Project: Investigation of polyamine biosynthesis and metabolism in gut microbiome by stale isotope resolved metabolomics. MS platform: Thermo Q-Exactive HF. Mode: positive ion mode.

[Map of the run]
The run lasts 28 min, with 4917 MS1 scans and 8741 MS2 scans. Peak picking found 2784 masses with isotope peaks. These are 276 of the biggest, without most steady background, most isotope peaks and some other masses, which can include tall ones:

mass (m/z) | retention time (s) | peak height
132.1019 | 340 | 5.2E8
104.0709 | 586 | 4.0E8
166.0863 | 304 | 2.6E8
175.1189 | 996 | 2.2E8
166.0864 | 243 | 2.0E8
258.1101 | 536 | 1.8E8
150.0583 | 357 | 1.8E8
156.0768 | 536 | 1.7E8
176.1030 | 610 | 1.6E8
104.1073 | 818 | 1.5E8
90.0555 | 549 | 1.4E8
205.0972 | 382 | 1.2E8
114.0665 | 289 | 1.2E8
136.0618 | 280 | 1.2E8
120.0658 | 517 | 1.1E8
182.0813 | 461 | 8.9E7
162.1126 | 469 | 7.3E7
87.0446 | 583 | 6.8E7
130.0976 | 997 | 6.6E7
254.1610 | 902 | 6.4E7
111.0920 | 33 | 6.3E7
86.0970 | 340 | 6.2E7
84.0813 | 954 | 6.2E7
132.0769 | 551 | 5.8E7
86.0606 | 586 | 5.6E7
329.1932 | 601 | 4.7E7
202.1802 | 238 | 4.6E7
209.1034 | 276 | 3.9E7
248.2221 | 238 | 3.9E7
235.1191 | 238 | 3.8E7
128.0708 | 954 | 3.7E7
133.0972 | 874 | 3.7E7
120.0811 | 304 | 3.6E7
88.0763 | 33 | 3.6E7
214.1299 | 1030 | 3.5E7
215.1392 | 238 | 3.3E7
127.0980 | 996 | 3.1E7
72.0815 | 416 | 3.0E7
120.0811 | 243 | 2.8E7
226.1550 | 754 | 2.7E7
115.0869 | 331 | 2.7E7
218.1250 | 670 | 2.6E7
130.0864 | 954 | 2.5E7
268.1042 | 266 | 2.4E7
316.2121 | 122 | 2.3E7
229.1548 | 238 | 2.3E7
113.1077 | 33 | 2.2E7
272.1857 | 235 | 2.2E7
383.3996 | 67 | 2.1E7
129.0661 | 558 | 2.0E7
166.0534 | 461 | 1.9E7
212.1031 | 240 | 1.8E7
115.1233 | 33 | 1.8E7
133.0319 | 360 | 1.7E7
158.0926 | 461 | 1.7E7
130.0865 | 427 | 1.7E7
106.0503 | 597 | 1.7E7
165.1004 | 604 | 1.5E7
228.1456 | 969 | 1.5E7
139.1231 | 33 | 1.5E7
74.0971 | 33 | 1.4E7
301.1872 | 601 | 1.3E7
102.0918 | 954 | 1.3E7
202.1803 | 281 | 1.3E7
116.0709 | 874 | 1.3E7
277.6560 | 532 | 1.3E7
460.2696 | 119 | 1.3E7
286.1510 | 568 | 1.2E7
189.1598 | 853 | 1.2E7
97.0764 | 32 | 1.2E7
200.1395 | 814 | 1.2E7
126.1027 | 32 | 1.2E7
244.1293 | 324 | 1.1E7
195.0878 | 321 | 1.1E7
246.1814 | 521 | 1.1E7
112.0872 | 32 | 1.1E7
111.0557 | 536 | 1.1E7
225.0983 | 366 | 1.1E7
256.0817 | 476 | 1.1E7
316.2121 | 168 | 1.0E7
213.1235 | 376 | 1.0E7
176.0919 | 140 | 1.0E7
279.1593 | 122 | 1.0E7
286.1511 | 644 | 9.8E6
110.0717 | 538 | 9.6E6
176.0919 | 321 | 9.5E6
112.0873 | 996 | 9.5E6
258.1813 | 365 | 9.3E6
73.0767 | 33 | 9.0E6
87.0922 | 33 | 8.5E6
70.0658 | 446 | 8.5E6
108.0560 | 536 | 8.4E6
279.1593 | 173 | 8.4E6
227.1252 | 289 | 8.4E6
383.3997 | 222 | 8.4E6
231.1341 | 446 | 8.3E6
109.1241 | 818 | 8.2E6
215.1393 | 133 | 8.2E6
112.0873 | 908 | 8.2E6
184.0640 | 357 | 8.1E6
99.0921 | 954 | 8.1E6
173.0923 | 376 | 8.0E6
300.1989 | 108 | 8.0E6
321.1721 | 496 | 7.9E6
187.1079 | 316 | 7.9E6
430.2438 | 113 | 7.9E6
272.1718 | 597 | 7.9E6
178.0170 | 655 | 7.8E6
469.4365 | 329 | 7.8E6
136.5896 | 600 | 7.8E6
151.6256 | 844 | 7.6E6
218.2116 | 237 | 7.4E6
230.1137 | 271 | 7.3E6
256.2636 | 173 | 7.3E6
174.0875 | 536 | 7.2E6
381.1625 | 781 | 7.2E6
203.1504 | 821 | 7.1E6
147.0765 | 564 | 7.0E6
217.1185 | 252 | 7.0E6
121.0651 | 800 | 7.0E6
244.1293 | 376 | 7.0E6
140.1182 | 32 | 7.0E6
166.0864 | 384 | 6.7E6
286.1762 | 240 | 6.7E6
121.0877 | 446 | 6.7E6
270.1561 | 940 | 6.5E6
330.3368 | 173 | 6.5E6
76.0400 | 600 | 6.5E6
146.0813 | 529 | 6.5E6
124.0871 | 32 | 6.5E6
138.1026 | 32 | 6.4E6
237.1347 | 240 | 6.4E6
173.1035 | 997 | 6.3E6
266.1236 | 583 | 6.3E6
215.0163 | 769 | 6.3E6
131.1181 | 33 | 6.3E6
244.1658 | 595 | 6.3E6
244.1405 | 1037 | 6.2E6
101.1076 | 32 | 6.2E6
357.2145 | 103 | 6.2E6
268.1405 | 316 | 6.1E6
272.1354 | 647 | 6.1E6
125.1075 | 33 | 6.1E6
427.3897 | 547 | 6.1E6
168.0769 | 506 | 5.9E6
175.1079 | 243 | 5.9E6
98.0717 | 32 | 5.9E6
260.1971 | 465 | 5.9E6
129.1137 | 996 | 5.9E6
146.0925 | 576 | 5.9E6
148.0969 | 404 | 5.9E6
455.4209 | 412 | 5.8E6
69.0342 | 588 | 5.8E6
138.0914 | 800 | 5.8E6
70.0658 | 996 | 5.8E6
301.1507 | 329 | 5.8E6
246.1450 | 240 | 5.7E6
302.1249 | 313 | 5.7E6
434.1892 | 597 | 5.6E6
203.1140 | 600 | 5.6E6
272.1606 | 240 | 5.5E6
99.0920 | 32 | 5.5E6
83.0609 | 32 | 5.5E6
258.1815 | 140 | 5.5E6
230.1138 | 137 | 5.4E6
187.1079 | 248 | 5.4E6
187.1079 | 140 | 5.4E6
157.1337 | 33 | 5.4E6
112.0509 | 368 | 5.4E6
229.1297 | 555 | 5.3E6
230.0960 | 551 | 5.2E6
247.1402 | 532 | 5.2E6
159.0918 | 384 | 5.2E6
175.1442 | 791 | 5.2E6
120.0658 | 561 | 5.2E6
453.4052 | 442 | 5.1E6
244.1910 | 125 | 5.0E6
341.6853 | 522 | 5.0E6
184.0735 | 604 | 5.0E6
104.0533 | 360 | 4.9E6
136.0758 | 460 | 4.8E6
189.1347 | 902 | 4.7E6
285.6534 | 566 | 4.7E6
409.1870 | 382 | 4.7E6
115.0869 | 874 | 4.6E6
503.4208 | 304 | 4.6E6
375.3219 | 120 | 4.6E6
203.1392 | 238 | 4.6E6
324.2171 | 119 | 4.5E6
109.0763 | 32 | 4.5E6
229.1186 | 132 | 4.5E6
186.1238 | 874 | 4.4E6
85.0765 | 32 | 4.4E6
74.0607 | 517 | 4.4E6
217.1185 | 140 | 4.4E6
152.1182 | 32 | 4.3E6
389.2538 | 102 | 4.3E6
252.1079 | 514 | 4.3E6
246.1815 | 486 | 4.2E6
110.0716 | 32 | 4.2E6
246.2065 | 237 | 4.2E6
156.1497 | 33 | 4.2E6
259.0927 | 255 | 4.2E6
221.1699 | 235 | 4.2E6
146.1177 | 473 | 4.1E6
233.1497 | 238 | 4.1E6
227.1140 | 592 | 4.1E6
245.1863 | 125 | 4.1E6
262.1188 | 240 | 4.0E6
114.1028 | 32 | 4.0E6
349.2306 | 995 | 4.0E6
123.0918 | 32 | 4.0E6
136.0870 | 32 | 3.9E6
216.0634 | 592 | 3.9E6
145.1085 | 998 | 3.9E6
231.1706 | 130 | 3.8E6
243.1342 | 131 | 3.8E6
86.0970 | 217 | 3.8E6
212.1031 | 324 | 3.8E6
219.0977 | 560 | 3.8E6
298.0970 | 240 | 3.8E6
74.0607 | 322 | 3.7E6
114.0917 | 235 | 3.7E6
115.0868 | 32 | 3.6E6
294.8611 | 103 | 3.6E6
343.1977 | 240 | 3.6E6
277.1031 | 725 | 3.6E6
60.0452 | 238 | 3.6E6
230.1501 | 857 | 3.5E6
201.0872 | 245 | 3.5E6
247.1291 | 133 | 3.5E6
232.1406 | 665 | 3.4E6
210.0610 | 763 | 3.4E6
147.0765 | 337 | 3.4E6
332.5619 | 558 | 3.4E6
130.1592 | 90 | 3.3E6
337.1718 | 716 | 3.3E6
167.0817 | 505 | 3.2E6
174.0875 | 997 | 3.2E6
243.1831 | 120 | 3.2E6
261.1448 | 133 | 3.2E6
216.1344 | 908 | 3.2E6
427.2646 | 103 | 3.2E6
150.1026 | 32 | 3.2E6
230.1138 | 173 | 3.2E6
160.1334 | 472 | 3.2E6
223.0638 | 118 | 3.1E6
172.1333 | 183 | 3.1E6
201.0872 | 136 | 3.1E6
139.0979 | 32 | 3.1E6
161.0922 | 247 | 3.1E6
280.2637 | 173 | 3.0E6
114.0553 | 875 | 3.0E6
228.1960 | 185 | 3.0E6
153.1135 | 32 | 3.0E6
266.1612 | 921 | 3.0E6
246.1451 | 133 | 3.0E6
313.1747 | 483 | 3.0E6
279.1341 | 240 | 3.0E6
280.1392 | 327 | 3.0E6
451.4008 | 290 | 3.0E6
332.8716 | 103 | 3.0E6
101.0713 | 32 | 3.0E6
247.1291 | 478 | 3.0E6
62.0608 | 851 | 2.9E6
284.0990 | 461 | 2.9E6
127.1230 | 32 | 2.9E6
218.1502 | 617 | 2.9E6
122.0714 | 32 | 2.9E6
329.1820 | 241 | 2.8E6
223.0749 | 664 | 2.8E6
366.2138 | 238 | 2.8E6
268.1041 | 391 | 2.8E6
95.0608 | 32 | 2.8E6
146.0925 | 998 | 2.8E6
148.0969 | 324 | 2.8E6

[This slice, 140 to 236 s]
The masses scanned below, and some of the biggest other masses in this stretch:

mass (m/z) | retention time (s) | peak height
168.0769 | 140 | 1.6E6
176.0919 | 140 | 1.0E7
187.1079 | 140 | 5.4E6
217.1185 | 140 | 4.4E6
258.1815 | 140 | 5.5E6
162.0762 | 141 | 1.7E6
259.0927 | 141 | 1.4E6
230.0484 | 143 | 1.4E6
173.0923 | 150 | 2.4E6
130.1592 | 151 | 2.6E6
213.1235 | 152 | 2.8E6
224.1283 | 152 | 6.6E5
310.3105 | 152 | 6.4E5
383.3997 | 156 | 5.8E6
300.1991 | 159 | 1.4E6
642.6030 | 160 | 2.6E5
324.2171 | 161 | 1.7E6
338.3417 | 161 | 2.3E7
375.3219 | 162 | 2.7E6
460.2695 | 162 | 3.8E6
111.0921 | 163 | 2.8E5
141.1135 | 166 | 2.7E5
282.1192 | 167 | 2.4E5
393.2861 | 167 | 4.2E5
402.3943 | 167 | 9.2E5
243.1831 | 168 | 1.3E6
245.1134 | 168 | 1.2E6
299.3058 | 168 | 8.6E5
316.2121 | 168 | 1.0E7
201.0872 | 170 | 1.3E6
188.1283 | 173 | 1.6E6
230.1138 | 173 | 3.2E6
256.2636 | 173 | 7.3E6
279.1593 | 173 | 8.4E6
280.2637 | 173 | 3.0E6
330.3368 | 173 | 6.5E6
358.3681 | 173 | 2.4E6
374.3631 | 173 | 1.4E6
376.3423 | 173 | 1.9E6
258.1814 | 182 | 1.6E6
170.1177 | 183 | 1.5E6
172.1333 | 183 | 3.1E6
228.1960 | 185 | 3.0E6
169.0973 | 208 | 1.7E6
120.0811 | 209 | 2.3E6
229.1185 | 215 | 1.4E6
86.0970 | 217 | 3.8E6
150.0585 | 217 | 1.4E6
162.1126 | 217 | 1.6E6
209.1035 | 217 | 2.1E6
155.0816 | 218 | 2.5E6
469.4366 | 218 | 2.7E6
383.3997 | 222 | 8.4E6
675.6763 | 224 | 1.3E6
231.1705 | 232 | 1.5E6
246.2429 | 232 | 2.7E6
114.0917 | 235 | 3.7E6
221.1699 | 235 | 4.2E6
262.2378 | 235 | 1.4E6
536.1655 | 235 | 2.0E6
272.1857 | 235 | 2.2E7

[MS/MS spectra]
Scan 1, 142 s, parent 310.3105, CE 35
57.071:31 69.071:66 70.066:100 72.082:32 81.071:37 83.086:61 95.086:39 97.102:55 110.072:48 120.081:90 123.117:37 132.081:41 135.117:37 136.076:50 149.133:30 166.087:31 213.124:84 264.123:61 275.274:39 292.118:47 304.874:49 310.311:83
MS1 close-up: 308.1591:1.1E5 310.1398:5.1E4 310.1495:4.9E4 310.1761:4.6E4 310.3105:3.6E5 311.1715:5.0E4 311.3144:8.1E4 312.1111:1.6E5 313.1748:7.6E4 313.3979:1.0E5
Best ion formula, uncertain: C20H40NO+.
Fragment ions:
57.071 C4H9+
69.071 C5H9+
70.066 C4H8N+
72.082 C4H10N+
81.071 C6H9+
83.086 C6H11+
95.086 C7H11+
97.102 C7H13+
123.117 C9H15+
135.117 C10H15+
149.133 C11H17+
275.274 C20H35+ loss of H2O + NH3
310.311 precursor

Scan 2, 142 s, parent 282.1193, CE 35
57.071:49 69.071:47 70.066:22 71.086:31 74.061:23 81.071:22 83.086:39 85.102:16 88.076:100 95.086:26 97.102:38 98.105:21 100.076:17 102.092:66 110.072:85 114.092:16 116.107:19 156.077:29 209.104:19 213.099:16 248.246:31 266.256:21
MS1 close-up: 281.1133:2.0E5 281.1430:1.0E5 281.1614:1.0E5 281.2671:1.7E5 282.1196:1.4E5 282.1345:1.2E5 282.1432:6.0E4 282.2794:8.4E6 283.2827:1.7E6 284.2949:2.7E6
Small ions: 156.077 C6H10N3O2+, 116.107 C6H14NO+, 114.092 C6H12NO+, 110.072 C5H8N3+, 102.092 C5H12NO+, 100.076 C5H10NO+, 88.076 C4H10NO+, 81.071 C6H9+, 74.061 C3H8NO+, 71.086 C5H11+, 70.066 C4H8N+, 69.071 C5H9+. Tentative formulas, best first: C11H16N5O4+ 0.15. The spectrum may be mixed.

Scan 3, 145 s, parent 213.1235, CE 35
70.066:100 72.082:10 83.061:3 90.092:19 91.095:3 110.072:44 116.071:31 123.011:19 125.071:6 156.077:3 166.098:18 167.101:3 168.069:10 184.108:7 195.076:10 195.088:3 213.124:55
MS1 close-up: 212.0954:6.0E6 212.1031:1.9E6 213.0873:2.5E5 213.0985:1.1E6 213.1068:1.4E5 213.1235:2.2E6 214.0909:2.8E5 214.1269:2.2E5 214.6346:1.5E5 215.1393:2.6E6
Ion C10H17N2O3+, likely [M+H]+ of C10H16N2O3; structure open. Likely class: Carboxylic acids and derivatives.
Candidates for C10H16N2O3 [M+H]+, with the chance of each:
44% Pro-Pro, O=C(O)C1CCCN1C(=O)C1CCCN1
56% none of these
Fragment ions:
70.066 C4H8N+
72.082 C4H10N+
90.092 C4H12NO+
116.071 C5H10NO2+ loss of C5H7NO
125.071 C6H9N2O+ loss of C4H8O2
213.124 precursor

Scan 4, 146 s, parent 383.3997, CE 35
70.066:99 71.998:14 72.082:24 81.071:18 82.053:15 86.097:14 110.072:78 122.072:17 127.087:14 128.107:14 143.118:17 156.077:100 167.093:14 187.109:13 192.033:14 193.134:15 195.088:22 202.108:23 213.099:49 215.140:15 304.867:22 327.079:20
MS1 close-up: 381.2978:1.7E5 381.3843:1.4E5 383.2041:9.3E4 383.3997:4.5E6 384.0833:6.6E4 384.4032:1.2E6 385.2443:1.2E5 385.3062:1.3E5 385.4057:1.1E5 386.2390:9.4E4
Best ion formula, uncertain: C24H51N2O+. This ion alone may not settle the call.

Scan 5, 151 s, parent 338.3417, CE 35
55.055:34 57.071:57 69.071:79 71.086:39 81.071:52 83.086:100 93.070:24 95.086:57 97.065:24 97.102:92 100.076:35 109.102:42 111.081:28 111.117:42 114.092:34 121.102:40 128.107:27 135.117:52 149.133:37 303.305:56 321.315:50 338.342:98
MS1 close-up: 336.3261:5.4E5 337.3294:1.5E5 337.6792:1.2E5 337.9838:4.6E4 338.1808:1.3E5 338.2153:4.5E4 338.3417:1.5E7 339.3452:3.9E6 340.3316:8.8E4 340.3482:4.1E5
Composition C22H44NO+; not identified further. Likely class: Fatty Acyls.
Fragment ions:
55.055 C4H7+
57.071 C4H9+
69.071 C5H9+
71.086 C5H11+
81.071 C6H9+
83.086 C6H11+
93.070 C7H9+
95.086 C7H11+
97.065 C6H9O+
97.102 C7H13+
100.076 C5H10NO+
109.102 C8H13+
111.081 C7H11O+
111.117 C8H15+
114.092 C6H12NO+
121.102 C9H13+
128.107 C7H14NO+
135.117 C10H15+
149.133 C11H17+
303.305 C22H39+ loss of H2O + NH3
321.315 C22H41O+ loss of NH3
338.342 precursor

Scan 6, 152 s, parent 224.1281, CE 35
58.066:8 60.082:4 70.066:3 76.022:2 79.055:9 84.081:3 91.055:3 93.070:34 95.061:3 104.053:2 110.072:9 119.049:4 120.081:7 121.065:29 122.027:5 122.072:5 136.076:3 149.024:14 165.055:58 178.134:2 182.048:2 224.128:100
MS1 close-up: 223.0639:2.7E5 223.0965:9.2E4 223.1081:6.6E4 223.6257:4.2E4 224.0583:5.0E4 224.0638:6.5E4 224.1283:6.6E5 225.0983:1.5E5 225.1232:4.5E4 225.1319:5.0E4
Composition C12H18NO3+; not identified further.
Fragment ions:
58.066 C3H8N+
60.082 C3H10N+
70.066 C4H8N+
79.055 C6H7+
84.081 C5H10N+
91.055 C7H7+
93.070 C7H9+
119.049 C8H7O+
120.081 C8H10N+
121.065 C8H9O+
136.076 C8H10NO+ loss of C4H8O2
165.055 C9H9O3+ loss of C3H9N
224.128 precursor

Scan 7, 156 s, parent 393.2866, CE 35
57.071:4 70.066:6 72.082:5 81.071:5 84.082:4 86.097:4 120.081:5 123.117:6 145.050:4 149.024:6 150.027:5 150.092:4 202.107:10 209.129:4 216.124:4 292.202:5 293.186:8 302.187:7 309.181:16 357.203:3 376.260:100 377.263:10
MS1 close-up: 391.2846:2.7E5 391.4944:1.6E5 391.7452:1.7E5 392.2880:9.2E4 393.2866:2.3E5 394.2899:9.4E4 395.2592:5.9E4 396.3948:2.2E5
Best ion formula, uncertain: C21H37N4O3+.
Fragment ions:
70.066 C4H8N+
72.082 C4H10N+
81.071 C6H9+
84.082 C5H10N+
86.097 C5H12N+
120.081 C8H10N+
123.117 C9H15+
149.024 C8H5O3+
293.186 C16H25N2O3+
376.260 C21H34N3O3+ loss of NH3

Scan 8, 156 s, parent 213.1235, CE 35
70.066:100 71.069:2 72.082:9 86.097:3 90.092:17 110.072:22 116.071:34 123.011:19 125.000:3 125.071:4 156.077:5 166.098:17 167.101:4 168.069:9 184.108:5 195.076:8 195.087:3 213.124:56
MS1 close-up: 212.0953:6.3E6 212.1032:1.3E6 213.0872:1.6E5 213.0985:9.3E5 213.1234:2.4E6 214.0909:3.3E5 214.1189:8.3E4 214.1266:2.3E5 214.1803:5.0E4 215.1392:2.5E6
Ion C10H17N2O3+, likely [M+H]+ of C10H16N2O3; structure open. Likely class: Carboxylic acids and derivatives.
Candidates for C10H16N2O3 [M+H]+, with the chance of each:
44% Pro-Pro, O=C(O)C1CCCN1C(=O)C1CCCN1
56% none of these
Fragment ions:
70.066 C4H8N+
72.082 C4H10N+
90.092 C4H12NO+
116.071 C5H10NO2+ loss of C5H7NO
125.071 C6H9N2O+ loss of C4H8O2
213.124 precursor

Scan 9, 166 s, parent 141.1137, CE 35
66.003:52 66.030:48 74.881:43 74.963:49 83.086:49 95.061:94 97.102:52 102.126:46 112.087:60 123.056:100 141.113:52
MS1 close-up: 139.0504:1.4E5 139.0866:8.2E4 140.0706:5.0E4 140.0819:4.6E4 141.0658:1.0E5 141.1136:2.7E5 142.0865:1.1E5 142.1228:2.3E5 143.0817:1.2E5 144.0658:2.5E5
Ion C6H13N4+, likely [M+H]+ of C6H12N4; structure open.

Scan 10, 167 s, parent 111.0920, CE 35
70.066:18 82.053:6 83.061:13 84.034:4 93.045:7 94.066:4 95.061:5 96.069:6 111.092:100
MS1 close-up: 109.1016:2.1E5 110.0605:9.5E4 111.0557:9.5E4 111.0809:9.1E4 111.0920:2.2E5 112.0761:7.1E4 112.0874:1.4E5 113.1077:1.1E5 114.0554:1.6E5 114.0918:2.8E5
Composition C6H11N2+; not identified further.
Fragment ions:
70.066 C4H8N+ loss of C2H3N
83.061 C4H7N2+ loss of C2H4
94.066 C6H8N+ loss of NH3
95.061 C5H7N2+ loss of CH4
111.092 precursor

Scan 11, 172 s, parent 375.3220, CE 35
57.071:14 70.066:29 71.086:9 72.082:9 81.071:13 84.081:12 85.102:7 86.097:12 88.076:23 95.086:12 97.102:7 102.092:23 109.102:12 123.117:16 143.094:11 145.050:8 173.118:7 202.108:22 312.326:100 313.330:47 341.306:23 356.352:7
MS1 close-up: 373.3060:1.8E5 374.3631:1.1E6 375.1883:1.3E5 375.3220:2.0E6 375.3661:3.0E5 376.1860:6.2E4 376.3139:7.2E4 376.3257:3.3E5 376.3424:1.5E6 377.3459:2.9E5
Small ions: 173.118 C9H17O3+, 123.117 C9H15+, 109.102 C8H13+, 102.092 C5H12NO+, 97.102 C7H13+, 95.086 C7H11+, 88.076 C4H10NO+, 86.097 C5H12N+, 85.102 C6H13+, 84.081 C5H10N+, 81.071 C6H9+, 71.086 C5H11+, 70.066 C4H8N+.

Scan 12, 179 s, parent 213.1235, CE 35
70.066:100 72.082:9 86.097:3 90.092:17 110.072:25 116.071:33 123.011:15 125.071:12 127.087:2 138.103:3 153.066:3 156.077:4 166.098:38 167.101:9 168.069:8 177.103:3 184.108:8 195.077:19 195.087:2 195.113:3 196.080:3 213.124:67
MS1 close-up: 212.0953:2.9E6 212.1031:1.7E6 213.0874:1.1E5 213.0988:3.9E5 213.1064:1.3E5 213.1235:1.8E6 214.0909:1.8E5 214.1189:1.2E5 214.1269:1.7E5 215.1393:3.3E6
Ion C10H17N2O3+, likely [M+H]+ of C10H16N2O3; structure open. Likely class: Carboxylic acids and derivatives.
Candidates for C10H16N2O3 [M+H]+, with the chance of each:
44% Pro-Pro, O=C(O)C1CCCN1C(=O)C1CCCN1
56% none of these
Fragment ions:
70.066 C4H8N+
72.082 C4H10N+
90.092 C4H12NO+
116.071 C5H10NO2+ loss of C5H7NO
125.071 C6H9N2O+ loss of C4H8O2
213.124 precursor

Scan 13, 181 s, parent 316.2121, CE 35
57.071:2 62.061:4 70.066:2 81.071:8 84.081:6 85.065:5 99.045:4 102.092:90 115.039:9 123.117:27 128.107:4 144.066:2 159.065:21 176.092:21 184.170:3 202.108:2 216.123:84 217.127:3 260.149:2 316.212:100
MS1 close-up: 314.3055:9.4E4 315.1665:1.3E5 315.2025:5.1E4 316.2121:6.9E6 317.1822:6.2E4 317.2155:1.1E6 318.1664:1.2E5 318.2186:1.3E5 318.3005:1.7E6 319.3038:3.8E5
[M+H]+ of C16H29NO5; best candidate, uncertain: COC(=O)CCC(=O)OCCN1C(C)(C)CC(O)CC1(C)C. Likely class: Fatty Acyls.
Candidates for C16H29NO5 [M+H]+, with the chance of each:
62% COC(=O)CCC(=O)OCCN1C(C)(C)CC(O)CC1(C)C
7% C=C(CC(=O)OC)OOCCN1C(C)(C)CC(O)CC1(C)C
5% COC(=O)CCC(=O)OCCN1C(C)(C)CCC(O)C1(C)C
26% none of these
Fragment ions:
62.061 C2H8NO+
81.071 C6H9+
84.081 C5H10N+
85.065 C5H9O+
102.092 C5H12NO+
115.039 C5H7O3+
123.117 C9H15+
128.107 C7H14NO+
159.065 C7H11O4+
176.092 C7H14NO4+
216.123 C10H18NO4+
316.212 precursor

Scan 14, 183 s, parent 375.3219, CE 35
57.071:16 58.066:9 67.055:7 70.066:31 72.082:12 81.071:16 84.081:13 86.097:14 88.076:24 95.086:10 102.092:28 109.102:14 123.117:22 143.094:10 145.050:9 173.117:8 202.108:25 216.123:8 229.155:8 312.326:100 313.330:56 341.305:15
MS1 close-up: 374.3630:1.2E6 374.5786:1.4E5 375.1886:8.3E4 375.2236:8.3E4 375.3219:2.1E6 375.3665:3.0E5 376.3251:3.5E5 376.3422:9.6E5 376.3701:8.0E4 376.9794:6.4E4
Small ions: 145.050 C6H9O4+, 123.117 C9H15+, 109.102 C8H13+, 102.092 C5H12NO+, 95.086 C7H11+, 88.076 C4H10NO+, 86.097 C5H12N+, 84.081 C5H10N+, 81.071 C6H9+, 72.082 C4H10N+, 70.066 C4H8N+, 67.055 C5H7+.

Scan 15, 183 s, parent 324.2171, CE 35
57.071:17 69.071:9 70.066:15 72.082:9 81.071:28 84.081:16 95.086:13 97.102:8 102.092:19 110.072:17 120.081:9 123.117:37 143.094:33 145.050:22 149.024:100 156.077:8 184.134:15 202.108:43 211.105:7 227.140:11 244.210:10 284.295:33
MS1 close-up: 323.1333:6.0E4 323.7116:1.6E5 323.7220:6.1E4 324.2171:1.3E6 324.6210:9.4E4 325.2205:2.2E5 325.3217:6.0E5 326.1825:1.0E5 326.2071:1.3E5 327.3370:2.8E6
Best ion formula, uncertain: C18H30NO4+.
Fragment ions:
57.071 C4H9+
69.071 C5H9+
70.066 C4H8N+
72.082 C4H10N+
81.071 C6H9+
84.081 C5H10N+
95.086 C7H11+
97.102 C7H13+
102.092 C5H12NO+
120.081 C8H10N+
123.117 C9H15+
145.050 C6H9O4+
149.024 C8H5O3+
184.134 C10H18NO2+
202.108 C9H16NO4+

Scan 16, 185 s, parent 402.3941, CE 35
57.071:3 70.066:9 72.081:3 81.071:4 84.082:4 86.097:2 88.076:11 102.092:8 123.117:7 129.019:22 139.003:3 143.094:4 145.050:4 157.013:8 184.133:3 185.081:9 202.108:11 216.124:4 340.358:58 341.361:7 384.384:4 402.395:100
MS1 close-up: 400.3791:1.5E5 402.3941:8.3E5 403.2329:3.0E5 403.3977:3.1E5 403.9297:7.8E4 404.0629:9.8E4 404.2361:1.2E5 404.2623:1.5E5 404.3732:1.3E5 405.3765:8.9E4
Ion C24H52NO3+, likely [M+H]+ of C24H51NO3; structure open.
Candidates for C24H51NO3 [M+H]+, with the chance of each:
29% 2-[2-(2-hydroxyethoxy)ethyl-octadecylamino]ethanol, CCCCCCCCCCCCCCCCCCN(CCO)CCOCCO
71% none of these
Fragment ions:
57.071 C4H9+
70.066 C4H8N+
72.081 C4H10N+
81.071 C6H9+
84.082 C5H10N+
86.097 C5H12N+
88.076 C4H10NO+
102.092 C5H12NO+
123.117 C9H15+
340.358 C22H46NO+ loss of C2H6O2
402.395 precursor

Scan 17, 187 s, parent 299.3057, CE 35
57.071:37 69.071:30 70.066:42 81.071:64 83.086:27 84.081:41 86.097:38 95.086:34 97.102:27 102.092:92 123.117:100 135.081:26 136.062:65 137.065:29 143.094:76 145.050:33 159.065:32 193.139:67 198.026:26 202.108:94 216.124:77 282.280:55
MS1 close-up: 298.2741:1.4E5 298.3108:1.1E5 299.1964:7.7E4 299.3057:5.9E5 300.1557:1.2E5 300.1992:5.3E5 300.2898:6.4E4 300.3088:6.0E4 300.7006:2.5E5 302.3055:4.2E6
Best ion formula, uncertain: C18H39N2O+.
Fragment ions:
57.071 C4H9+
69.071 C5H9+
70.066 C4H8N+
81.071 C6H9+
83.086 C6H11+
84.081 C5H10N+
86.097 C5H12N+
95.086 C7H11+
97.102 C7H13+
102.092 C5H12NO+
123.117 C9H15+
282.280 C18H36NO+ loss of NH3

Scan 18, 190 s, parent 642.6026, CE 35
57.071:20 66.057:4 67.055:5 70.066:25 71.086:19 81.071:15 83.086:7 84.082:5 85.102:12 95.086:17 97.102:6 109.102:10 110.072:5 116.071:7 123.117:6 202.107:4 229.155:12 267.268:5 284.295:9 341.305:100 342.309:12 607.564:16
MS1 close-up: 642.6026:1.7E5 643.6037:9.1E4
Composition C39H80NO5+; not identified further. Likely class: Glycerolipids.
Fragment ions:
57.071 C4H9+
67.055 C5H7+
71.086 C5H11+
81.071 C6H9+
83.086 C6H11+
85.102 C6H13+
95.086 C7H11+
97.102 C7H13+
109.102 C8H13+
123.117 C9H15+
202.107 C9H16NO4+
267.268 C18H35O+
284.295 C18H38NO+
341.305 C21H41O3+

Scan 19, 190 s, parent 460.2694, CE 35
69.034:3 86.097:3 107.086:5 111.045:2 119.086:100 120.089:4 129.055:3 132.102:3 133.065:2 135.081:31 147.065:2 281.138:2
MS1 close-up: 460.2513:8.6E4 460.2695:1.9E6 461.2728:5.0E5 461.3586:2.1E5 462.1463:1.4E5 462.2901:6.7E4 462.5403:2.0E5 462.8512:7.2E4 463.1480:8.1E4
Best ion formula, uncertain: C26H38NO6+. This scan alone may not settle the call.
Fragment ions:
107.086 C8H11+
119.086 C9H11+
135.081 C9H11O+

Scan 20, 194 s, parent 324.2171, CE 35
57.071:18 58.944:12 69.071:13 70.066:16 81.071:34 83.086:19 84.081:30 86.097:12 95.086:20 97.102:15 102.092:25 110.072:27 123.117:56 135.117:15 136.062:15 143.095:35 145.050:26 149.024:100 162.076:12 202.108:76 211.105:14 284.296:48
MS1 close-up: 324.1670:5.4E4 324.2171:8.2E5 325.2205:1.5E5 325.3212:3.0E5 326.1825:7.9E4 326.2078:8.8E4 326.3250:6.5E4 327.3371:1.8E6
Composition C18H30NO4+; not identified further.
Fragment ions:
57.071 C4H9+
69.071 C5H9+
70.066 C4H8N+
81.071 C6H9+
83.086 C6H11+
84.081 C5H10N+
86.097 C5H12N+
95.086 C7H11+
97.102 C7H13+
102.092 C5H12NO+
123.117 C9H15+
135.117 C10H15+
145.050 C6H9O4+
149.024 C8H5O3+
162.076 C6H12NO4+
202.108 C9H16NO4+

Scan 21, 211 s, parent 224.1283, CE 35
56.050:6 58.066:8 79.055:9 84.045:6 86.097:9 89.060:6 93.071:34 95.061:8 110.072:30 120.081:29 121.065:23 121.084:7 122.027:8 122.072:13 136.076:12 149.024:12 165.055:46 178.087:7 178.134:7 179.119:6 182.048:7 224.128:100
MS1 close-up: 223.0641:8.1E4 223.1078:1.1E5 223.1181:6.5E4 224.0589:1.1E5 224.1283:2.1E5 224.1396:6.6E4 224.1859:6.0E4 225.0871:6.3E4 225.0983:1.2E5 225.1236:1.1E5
Best ion formula, uncertain: C12H18NO3+. The spectrum may be mixed.
Fragment ions:
56.050 C3H6N+
58.066 C3H8N+
79.055 C6H7+
84.045 C4H6NO+
86.097 C5H12N+
93.071 C7H9+
120.081 C8H10N+
121.065 C8H9O+
136.076 C8H10NO+ loss of C4H8O2
165.055 C9H9O3+ loss of C3H9N
178.087 C10H12NO2+ loss of C2H6O
224.128 precursor

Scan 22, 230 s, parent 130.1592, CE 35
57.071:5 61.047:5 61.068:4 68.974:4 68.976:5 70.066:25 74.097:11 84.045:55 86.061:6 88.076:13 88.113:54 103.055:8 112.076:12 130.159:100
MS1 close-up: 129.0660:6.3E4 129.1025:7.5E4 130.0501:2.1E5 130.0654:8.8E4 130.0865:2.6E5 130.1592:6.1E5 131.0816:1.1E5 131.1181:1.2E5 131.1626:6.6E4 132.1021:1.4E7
Composition C8H20N+; not identified further.

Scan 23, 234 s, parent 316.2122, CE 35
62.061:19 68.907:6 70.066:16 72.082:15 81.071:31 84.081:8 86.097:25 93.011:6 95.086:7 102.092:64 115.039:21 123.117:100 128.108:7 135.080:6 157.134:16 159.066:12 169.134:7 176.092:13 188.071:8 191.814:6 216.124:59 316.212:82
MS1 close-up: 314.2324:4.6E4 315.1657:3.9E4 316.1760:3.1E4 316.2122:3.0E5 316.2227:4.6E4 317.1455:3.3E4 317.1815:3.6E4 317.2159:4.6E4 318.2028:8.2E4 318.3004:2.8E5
[M+H]+ of C16H29NO5; best candidate, uncertain: COC(=O)CCC(=O)OCCN1C(C)(C)CC(O)CC1(C)C.
Candidates for C16H29NO5 [M+H]+, with the chance of each:
66% COC(=O)CCC(=O)OCCN1C(C)(C)CC(O)CC1(C)C
34% none of these
Fragment ions:
62.061 C2H8NO+
70.066 C4H8N+
72.082 C4H10N+
81.071 C6H9+
84.081 C5H10N+
86.097 C5H12N+
95.086 C7H11+
102.092 C5H12NO+
115.039 C5H7O3+
123.117 C9H15+
128.108 C7H14NO+
135.080 C9H11O+
159.066 C7H11O4+
176.092 C7H14NO4+
216.124 C10H18NO4+
316.212 precursor

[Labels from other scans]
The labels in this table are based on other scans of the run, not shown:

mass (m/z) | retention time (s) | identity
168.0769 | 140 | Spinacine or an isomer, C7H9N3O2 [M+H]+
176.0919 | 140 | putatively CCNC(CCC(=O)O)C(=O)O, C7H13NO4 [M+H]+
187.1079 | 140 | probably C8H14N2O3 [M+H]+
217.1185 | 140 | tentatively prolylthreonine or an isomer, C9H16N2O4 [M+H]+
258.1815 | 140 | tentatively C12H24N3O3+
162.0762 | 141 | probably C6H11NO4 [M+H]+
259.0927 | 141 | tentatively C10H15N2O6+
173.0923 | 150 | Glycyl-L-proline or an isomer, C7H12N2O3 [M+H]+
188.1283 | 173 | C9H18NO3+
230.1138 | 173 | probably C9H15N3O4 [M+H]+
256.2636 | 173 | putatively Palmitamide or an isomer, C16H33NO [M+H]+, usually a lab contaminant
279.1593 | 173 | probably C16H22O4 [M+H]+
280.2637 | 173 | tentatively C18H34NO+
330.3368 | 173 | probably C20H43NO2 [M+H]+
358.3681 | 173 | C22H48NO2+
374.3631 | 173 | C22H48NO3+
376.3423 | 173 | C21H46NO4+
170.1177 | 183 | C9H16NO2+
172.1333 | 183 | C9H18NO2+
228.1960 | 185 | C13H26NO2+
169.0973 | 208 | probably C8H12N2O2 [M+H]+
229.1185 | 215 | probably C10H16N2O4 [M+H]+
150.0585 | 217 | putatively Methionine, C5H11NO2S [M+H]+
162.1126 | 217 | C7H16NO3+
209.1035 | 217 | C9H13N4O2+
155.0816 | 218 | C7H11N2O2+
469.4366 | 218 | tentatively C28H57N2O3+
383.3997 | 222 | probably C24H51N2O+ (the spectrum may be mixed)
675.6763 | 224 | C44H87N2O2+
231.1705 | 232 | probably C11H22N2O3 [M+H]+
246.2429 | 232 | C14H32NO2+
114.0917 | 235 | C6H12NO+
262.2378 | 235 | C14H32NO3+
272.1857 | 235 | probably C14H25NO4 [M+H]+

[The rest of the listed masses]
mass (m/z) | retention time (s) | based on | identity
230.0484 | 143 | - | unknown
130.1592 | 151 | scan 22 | probably C8H20N+
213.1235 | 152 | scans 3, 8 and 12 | probably C10H16N2O3 [M+H]+
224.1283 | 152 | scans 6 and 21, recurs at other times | C12H18NO3+ (perhaps background, or a peak's tail)
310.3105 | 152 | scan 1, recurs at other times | tentatively C20H40NO+ (perhaps background, or a peak's tail)
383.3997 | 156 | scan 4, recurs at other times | tentatively C24H51N2O+ (perhaps background, or a peak's tail)
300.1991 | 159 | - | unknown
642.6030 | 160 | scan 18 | C39H80NO5+
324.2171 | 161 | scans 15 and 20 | tentatively C18H30NO4+
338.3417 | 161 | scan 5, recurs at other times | C22H44NO+ (perhaps background, or a peak's tail)
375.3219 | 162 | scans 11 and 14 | unknown
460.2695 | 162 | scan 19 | tentatively C26H38NO6+
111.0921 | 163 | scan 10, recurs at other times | C6H11N2+ (perhaps background, or a peak's tail)
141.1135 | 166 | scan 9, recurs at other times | probably C6H12N4 [M+H]+ (perhaps background, or a peak's tail)
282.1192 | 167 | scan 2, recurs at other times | unknown (perhaps background, or a peak's tail)
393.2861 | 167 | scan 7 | tentatively C21H37N4O3+
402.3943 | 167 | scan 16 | probably C24H51NO3 [M+H]+
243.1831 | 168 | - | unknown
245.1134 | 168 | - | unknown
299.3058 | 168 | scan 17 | tentatively C18H39N2O+
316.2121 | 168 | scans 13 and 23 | tentatively COC(=O)CCC(=O)OCCN1C(C)(C)CC(O)CC1(C)C, C16H29NO5 [M+H]+, usually a lab contaminant
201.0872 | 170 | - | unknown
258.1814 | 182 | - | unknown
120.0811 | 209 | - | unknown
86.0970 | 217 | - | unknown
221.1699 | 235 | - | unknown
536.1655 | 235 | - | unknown